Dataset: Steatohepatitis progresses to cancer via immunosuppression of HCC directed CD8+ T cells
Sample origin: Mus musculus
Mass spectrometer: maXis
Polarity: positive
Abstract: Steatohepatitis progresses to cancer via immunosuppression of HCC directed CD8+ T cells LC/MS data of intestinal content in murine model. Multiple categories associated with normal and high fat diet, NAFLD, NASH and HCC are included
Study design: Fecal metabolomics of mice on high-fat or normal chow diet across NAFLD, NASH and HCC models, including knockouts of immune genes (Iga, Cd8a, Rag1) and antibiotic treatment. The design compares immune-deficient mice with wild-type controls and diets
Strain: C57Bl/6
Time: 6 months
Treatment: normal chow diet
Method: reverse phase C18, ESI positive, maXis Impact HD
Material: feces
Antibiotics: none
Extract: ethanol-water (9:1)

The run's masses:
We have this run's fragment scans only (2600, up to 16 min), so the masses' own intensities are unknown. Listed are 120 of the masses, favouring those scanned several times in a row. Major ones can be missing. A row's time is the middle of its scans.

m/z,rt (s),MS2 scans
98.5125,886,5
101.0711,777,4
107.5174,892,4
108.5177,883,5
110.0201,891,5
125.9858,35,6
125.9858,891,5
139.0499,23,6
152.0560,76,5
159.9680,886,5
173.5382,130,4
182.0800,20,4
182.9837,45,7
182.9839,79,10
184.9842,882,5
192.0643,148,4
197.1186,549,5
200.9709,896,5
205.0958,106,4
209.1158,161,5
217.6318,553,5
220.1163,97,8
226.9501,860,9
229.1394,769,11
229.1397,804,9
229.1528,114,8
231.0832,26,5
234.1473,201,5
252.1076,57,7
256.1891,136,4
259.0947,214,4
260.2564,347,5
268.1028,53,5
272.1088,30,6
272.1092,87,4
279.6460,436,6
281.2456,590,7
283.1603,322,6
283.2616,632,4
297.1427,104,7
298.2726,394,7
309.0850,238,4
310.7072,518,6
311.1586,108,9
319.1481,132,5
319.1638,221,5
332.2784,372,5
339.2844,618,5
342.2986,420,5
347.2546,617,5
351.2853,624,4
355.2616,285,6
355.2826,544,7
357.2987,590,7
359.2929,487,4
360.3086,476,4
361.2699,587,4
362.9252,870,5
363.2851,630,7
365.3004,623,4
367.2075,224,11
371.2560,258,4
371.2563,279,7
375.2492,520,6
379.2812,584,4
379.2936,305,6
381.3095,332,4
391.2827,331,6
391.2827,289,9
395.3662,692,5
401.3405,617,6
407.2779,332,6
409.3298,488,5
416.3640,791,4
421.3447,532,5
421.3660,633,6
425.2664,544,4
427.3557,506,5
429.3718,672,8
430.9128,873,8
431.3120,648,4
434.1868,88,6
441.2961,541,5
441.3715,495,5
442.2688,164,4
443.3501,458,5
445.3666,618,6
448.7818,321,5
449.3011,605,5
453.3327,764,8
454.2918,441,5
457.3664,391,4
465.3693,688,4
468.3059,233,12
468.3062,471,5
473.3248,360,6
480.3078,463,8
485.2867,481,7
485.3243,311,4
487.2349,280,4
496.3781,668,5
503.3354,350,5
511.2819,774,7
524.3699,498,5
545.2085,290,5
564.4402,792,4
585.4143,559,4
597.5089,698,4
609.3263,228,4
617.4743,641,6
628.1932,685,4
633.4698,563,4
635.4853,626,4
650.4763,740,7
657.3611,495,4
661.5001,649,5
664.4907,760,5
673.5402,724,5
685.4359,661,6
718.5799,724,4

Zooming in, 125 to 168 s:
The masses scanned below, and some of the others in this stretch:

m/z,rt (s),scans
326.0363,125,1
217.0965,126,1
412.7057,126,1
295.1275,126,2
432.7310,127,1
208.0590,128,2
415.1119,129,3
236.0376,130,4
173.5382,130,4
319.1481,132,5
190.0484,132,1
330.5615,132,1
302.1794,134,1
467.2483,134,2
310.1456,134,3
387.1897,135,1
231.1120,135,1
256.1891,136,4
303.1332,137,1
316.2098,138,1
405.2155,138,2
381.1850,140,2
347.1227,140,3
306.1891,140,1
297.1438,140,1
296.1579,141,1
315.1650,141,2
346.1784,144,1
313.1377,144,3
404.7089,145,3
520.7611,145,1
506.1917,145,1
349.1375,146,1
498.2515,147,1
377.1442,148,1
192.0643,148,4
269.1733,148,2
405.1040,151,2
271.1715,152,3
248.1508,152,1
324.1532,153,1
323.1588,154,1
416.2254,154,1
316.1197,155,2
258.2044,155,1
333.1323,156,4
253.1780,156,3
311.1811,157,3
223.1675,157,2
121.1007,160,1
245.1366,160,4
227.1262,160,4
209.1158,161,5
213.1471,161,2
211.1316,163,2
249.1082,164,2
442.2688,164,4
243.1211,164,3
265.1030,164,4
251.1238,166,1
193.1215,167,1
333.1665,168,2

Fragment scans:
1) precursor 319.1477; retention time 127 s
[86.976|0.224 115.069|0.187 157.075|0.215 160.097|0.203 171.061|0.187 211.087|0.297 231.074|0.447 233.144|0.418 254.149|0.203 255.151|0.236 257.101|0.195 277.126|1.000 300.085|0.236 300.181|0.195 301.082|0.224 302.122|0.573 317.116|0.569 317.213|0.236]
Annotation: Tentative composition C14H19N6O3+. This scan alone may not settle the call.
Fragment ions:
m/z 157.075 C10H9N2+
m/z 160.097 C7H14NO3+
m/z 257.101 C13H13N4O2+ (loss of CH6N2O)
m/z 277.126 C13H17N4O3+ (loss of CH2N2)
m/z 302.122 C14H16N5O3+ (loss of NH3)

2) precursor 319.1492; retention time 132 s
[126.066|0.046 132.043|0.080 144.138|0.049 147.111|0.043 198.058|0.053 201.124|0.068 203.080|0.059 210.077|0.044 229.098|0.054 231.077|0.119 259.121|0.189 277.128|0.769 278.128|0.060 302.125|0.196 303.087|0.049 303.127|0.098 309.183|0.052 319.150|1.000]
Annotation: Tentative composition C14H19N6O3+. This scan alone may not settle the call.
Fragment ions:
m/z 126.066 C5H8N3O+
m/z 203.080 C11H11N2O2+
m/z 210.077 C11H8N5+
m/z 231.077 C12H11N2O3+ (loss of C2H8N4)
m/z 277.128 C13H17N4O3+ (loss of CH2N2)
m/z 302.125 C14H16N5O3+ (loss of NH3)
m/z 319.150 C14H19N6O3+ precursor

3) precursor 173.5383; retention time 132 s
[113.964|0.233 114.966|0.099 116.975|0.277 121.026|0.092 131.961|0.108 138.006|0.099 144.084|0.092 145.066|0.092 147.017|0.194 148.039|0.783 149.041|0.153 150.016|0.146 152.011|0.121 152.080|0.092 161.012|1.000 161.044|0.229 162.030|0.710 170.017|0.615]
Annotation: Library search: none. No confident formula.

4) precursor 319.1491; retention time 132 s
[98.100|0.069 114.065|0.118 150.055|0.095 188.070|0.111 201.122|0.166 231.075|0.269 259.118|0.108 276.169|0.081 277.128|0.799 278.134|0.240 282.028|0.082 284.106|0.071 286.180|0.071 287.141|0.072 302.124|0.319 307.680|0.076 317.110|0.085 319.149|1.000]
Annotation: Tentative composition C14H19N6O3+. This scan alone may not settle the call.
Fragment ions:
m/z 114.065 C4H8N3O+
m/z 150.055 C8H8NO2+
m/z 188.070 C11H10NO2+
m/z 231.075 C12H11N2O3+ (loss of C2H8N4)
m/z 259.118 C13H15N4O2+ (loss of CH4N2O)
m/z 277.128 C13H17N4O3+ (loss of CH2N2)
m/z 302.124 C14H16N5O3+ (loss of NH3)
m/z 319.149 C14H19N6O3+ precursor

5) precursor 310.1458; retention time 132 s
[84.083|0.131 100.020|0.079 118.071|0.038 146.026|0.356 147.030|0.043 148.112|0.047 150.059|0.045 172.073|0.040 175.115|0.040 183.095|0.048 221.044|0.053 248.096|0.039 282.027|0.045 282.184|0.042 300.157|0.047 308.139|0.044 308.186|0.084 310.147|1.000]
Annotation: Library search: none. No confident formula. Low-mass fragments fit 148.112 C10H14N+.

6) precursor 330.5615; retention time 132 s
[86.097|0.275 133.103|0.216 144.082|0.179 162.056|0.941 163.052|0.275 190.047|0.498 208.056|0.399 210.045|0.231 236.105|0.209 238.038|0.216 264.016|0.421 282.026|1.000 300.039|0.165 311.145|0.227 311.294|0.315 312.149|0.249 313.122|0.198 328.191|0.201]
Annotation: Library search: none. No confident formula. Low-mass fragments fit 86.097 C5H12N+.

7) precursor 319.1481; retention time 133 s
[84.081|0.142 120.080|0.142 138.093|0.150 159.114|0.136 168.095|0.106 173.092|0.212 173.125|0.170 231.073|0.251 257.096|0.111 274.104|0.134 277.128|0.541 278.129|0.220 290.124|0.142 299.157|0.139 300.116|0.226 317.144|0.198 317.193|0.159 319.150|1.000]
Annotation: Tentative composition C14H19N6O3+. This scan alone may not settle the call.
Fragment ions:
m/z 84.081 C5H10N+
m/z 120.080 C8H10N+
m/z 159.114 C7H15N2O2+
m/z 173.092 C7H13N2O3+
m/z 277.128 C13H17N4O3+ (loss of CH2N2)
m/z 290.124 C13H16N5O3+ (loss of CH3N)
m/z 319.150 C14H19N6O3+ precursor

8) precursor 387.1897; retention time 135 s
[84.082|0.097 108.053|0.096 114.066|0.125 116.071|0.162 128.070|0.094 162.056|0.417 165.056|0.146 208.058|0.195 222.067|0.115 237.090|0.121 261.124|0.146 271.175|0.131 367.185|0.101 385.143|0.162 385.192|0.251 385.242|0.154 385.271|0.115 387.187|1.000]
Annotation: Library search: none. No confident formula. Mass differences fit HF to 367.185. Low-mass fragments fit 116.071 C5H10NO2+, 84.082 C5H10N+.

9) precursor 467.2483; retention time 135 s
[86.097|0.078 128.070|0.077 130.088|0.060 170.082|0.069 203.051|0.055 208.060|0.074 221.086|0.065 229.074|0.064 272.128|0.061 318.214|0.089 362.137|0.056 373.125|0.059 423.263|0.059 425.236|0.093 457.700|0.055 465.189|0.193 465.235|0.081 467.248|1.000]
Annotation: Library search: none. No confident formula. Mass differences fit C2H2O to 425.236. Low-mass fragments fit 86.097 C5H12N+.

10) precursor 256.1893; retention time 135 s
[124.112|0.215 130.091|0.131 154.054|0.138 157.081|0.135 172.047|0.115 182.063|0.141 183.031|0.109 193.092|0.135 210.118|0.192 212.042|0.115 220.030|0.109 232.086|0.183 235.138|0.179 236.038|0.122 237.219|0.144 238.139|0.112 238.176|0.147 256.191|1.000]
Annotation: Tentative composition C14H26NO3+.

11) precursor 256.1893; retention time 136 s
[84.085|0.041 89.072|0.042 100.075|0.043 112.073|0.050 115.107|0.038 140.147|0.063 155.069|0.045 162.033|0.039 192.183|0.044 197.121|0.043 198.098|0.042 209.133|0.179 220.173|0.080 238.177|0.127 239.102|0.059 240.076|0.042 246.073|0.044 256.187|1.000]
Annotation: Tentative composition C14H26NO3+. This scan alone may not settle the call.

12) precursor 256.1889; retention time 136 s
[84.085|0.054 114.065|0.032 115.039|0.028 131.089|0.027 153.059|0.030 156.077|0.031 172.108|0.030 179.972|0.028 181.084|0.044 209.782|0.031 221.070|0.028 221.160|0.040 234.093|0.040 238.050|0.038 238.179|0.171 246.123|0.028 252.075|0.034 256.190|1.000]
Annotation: Tentative composition C14H26NO3+. This scan alone may not settle the call.

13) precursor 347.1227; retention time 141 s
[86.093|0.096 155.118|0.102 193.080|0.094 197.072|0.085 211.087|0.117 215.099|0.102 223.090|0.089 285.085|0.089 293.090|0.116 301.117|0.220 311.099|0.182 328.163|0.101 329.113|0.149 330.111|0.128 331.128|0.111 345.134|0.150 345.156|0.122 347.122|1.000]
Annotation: Tentative composition C17H19N2O6+.

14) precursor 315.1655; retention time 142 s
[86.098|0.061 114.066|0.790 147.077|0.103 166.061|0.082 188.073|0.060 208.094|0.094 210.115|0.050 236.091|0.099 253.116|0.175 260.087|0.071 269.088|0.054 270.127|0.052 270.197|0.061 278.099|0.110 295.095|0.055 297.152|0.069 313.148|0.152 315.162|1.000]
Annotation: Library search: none. Tentative formulas, best first: C13H23N4O5+ 0.20.

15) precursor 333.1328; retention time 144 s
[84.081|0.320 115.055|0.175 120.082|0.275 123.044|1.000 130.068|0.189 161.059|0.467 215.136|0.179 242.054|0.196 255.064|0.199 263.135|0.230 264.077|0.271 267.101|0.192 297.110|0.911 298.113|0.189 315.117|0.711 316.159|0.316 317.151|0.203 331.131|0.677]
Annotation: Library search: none. No confident formula. Mass differences fit 2 H2O to 297.110. Low-mass fragments fit 84.081 C5H10N+.

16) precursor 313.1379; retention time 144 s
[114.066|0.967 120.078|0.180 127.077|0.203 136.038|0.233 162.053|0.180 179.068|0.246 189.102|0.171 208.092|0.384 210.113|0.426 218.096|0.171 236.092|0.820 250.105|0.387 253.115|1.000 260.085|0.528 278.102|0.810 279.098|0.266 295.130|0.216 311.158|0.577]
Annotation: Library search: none. Tentative formulas, best first: C14H21N2O6+ 0.61. Top candidate: [M+H]+ of C14H20N2O6. Under C14H21N2O6+: assigned ions: 295.130 C14H19N2O5+, 279.098 C13H15N2O5+, 278.102 C14H16NO5+, 253.115 C12H17N2O4+, 250.105 C13H16NO4+, 236.092 C12H14NO4+, 210.113 C11H16NO3+, 189.102 C11H13N2O+, 162.053 C9H8NO2+, 136.038 C7H6NO2+. Mass differences fit H2O + NH3 to 278.102, C2H4O2 to 253.115.

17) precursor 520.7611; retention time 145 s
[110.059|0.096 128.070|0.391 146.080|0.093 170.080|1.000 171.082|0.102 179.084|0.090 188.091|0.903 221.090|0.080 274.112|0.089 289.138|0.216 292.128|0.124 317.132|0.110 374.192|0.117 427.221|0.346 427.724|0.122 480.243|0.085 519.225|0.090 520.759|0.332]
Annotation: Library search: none. No confident formula. Low-mass fragments fit 146.080 C6H12NO3+.

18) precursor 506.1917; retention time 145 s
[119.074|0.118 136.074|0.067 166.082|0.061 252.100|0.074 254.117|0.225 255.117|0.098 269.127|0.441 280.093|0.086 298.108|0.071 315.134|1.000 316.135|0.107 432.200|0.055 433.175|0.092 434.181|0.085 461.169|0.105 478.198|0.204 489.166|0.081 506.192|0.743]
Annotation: Likely formula C27H27N3O7 ([M+H]+, ion C27H28N3O7+).
Candidates for C27H27N3O7 [M+H]+, with the chance of each:
NC1Cc2ccc(O)c(c2)Oc2ccc(cc2)CC(C(=O)O)NC(=O)C(Cc2ccc(O)cc2)NC1=O (in silico): 0.14
NC1Cc2ccc(cc2)Oc2cc(ccc2O)CC(C(=O)O)N=C(O)C(Cc2ccc(O)cc2)N=C1O (in silico): 0.03
something else: 0.83
Fragment ions:
m/z 166.082 C4H12N3O4+
m/z 252.100 C16H14NO2+
m/z 254.117 C16H16NO2+
m/z 269.127 C16H17N2O2+
m/z 298.108 C17H16NO4+
m/z 315.134 C17H19N2O4+
m/z 433.175 C25H25N2O5+ (loss of C2H3NO2)
m/z 461.169 C26H25N2O6+ (loss of CH3NO)
m/z 478.198 C26H28N3O6+ (loss of CO)
m/z 489.166 C27H25N2O7+ (loss of NH3)
m/z 506.192 C27H28N3O7+ precursor

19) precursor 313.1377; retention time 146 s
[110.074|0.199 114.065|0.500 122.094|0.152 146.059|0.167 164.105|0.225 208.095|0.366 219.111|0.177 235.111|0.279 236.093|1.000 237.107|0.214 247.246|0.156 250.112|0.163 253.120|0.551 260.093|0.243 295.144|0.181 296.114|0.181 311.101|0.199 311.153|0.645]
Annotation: Tentative composition C14H21N2O6+. This scan alone may not settle the call.

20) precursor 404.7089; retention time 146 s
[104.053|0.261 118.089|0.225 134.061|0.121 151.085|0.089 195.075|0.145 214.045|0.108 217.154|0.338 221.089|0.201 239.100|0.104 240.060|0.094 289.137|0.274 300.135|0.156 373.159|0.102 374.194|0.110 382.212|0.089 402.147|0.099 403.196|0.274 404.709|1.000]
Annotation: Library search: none. No confident formula.

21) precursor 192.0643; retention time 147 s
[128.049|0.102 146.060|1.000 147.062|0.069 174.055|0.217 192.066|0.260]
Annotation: Likely (2-oxo-2,3-dihydro-1H-indol-3-yl)acetic acid, O=C(O)CC1C(O)=Nc2ccccc21 (C10H9NO3, [M+H]+). Class: Indoles and derivatives.
Candidates for C10H9NO3 [M+H]+, with the chance of each:
(2-oxo-2,3-dihydro-1H-indol-3-yl)acetic acid, O=C(O)CC1C(O)=Nc2ccccc21: 0.78
4-hydroxy-1,2-dihydroquinoline-2-carboxylic acid, O=C(O)C1C=C(O)c2ccccc2N1: 0.03
something else: 0.19
Fragment ions:
m/z 128.049 C9H6N+ (loss of CH2O2 + H2O)
m/z 146.060 C9H8NO+ (loss of CH2O2)
m/z 174.055 C10H8NO2+ (loss of H2O)
m/z 192.066 C10H10NO3+ precursor

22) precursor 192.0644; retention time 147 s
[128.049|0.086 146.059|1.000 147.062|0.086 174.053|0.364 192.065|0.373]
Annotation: Likely (2-oxo-2,3-dihydro-1H-indol-3-yl)acetic acid, O=C(O)CC1C(O)=Nc2ccccc21 (C10H9NO3, [M+H]+). Class: Indoles and derivatives.
Candidates for C10H9NO3 [M+H]+, with the chance of each:
(2-oxo-2,3-dihydro-1H-indol-3-yl)acetic acid, O=C(O)CC1C(O)=Nc2ccccc21: 0.78
4-hydroxy-1,2-dihydroquinoline-2-carboxylic acid, O=C(O)C1C=C(O)c2ccccc2N1: 0.03
something else: 0.19
Fragment ions:
m/z 128.049 C9H6N+ (loss of CH2O2 + H2O)
m/z 146.059 C9H8NO+ (loss of CH2O2)
m/z 174.053 C10H8NO2+ (loss of H2O)
m/z 192.065 C10H10NO3+ precursor

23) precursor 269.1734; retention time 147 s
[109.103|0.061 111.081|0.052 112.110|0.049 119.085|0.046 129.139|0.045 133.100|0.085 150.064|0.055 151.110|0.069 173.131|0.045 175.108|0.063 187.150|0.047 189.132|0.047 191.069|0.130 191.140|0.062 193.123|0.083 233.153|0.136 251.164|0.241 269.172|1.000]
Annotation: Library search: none. No confident formula. Mass differences fit H2O to 251.164, 2 H2O to 233.153. Low-mass fragments fit 129.139 C7H17N2+, 112.110 C7H14N+.

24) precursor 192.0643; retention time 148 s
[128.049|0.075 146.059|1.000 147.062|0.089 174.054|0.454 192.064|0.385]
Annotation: Likely (2-oxo-2,3-dihydro-1H-indol-3-yl)acetic acid, O=C(O)CC1C(O)=Nc2ccccc21 (C10H9NO3, [M+H]+). Class: Indoles and derivatives.
Candidates for C10H9NO3 [M+H]+, with the chance of each:
(2-oxo-2,3-dihydro-1H-indol-3-yl)acetic acid, O=C(O)CC1C(O)=Nc2ccccc21: 0.78
4-hydroxy-1,2-dihydroquinoline-2-carboxylic acid, O=C(O)C1C=C(O)c2ccccc2N1: 0.03
something else: 0.19
Fragment ions:
m/z 128.049 C9H6N+ (loss of CH2O2 + H2O)
m/z 146.059 C9H8NO+ (loss of CH2O2)
m/z 174.054 C10H8NO2+ (loss of H2O)
m/z 192.064 C10H10NO3+ precursor

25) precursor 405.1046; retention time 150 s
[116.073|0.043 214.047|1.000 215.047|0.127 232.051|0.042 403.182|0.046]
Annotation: Appears at about the same time as scan 21, and together they fit one molecule, C10H9NO3, as [M+H]+ there and [2M+Na]+ here. Without that clue: Reads as metal adduct ion.

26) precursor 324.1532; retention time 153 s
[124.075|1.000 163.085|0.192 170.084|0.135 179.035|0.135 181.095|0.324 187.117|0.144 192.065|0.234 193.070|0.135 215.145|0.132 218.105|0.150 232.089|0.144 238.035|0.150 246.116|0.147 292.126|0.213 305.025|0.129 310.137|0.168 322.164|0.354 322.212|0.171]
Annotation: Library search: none. No confident formula. Mass differences fit CH4O to 292.126.

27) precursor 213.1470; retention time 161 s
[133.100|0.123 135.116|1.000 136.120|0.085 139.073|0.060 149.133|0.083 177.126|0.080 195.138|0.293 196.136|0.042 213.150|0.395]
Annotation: Likely formula C12H20O3 ([M+H]+, ion C12H21O3+).
Candidates for C12H20O3 [M+H]+, with the chance of each:
cucurbic acid, CCC=CCC1C(O)CCC1CC(=O)O: 0.49
CCC=CCC1CCC(O)C1CC(=O)O: 0.04
CCCCCC12OC(=O)CC1CCC2O: 0.03
something else: 0.44
Fragment ions:
m/z 133.100 C10H13+
m/z 135.116 C10H15+ (loss of C2H6O3)
m/z 149.133 C11H17+ (loss of CH2O2 + H2O)
m/z 177.126 C12H17O+ (loss of 2 H2O)
m/z 195.138 C12H19O2+ (loss of H2O)
m/z 213.150 C12H21O3+ precursor

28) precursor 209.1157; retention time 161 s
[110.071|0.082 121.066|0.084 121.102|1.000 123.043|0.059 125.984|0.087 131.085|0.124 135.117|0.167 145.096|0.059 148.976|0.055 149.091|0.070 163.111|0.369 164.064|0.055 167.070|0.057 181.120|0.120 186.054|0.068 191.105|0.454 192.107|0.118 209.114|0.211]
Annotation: Composition C12H17O3+; not identified further.
Fragment ions:
m/z 121.102 C9H13+ (loss of C3H4O3)
m/z 123.043 C7H7O2+ (loss of C5H10O)
m/z 131.085 C10H11+ (loss of C2H6O3)
m/z 135.117 C10H15+ (loss of C2H2O3)
m/z 163.111 C11H15O+ (loss of CH2O2)
m/z 167.070 C9H11O3+ (loss of C3H6)
m/z 191.105 C12H15O2+ (loss of H2O)

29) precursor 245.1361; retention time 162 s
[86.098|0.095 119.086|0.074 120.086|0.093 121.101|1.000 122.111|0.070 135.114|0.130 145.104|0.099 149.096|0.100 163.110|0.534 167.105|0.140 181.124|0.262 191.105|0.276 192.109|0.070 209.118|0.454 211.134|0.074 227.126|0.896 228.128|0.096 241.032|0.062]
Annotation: Likely formula C12H20O5 ([M+H]+, ion C12H21O5+).
Fragment ions:
m/z 119.086 C9H11+
m/z 121.101 C9H13+
m/z 149.096 C10H13O+
m/z 163.110 C11H15O+
m/z 167.105 C10H15O2+ (loss of C2H6O3)
m/z 191.105 C12H15O2+ (loss of 3 H2O)
m/z 209.118 C12H17O3+ (loss of 2 H2O)
m/z 227.126 C12H19O4+ (loss of H2O)

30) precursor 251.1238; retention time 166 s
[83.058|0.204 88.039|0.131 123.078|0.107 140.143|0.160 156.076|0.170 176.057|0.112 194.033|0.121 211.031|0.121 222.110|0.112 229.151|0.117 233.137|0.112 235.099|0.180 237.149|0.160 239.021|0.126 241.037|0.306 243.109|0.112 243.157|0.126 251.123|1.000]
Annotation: Tentative composition C12H20NaO4+. Another ion of the same compound would help confirm this. Much of the strong signal is not assigned to this ion.

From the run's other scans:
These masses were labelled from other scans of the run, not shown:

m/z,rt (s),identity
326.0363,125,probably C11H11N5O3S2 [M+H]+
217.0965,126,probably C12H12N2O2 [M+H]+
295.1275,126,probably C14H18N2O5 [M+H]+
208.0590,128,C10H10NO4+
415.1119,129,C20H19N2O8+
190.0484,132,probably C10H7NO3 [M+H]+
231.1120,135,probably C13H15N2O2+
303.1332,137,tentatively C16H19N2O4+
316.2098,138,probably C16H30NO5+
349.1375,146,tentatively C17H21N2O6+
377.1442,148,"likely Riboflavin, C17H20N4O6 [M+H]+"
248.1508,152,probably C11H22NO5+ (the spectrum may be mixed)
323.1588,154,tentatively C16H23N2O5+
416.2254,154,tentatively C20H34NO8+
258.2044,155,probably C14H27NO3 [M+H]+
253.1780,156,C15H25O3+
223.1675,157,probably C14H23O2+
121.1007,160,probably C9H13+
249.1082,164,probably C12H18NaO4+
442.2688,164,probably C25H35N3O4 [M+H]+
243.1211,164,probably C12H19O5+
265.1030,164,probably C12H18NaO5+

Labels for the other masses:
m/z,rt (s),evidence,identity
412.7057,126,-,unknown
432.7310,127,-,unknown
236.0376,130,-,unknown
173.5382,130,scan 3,unknown
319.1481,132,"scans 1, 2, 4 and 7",tentatively C14H19N6O3+
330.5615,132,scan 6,unknown
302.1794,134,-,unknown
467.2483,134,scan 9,unknown
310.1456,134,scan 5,unknown
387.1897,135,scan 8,unknown
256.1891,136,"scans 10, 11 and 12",tentatively C14H26NO3+
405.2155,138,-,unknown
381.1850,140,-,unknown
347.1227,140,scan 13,tentatively C17H19N2O6+
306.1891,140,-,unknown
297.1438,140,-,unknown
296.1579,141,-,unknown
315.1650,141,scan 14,unknown
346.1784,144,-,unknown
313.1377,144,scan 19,tentatively C14H21N2O6+
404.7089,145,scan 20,unknown
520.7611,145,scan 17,unknown
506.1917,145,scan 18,probably C27H27N3O7 [M+H]+
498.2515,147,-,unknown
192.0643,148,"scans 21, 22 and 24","likely (2-oxo-2,3-dihydro-1H-indol-3-yl)acetic acid, C10H9NO3 [M+H]+"
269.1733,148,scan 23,unknown
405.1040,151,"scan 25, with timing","probably [2M+Na]+ of the molecule that gives 192.0643 (likely (2-oxo-2,3-dihydro-1H-indol-3-yl)acetic acid)"
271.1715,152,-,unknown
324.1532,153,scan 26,unknown
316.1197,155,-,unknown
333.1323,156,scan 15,unknown
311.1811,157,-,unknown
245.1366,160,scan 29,probably C12H20O5 [M+H]+
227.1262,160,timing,probably [M+H-H2O]+ of the molecule that gives 245.1366 (C12H20O5)
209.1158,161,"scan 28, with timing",probably [M+H-2H2O]+ of the molecule that gives 245.1366 (C12H20O5)
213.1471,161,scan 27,probably C12H20O3 [M+H]+
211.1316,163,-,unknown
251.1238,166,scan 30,tentatively C12H20NaO4+ (the spectrum may be mixed)
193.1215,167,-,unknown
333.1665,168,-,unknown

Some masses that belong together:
- At 148 s, 2 masses probably come from one molecule, likely (2-oxo-2,3-dihydro-1H-indol-3-yl)acetic acid (C10H9NO3): 192.0643 [M+H]+ and 405.1040 [2M+Na]+.
- At 160 s, 3 masses probably come from one molecule, C12H20O5: 245.1366 [M+H]+, 227.1262 [M+H-H2O]+ and 209.1158 [M+H-2H2O]+.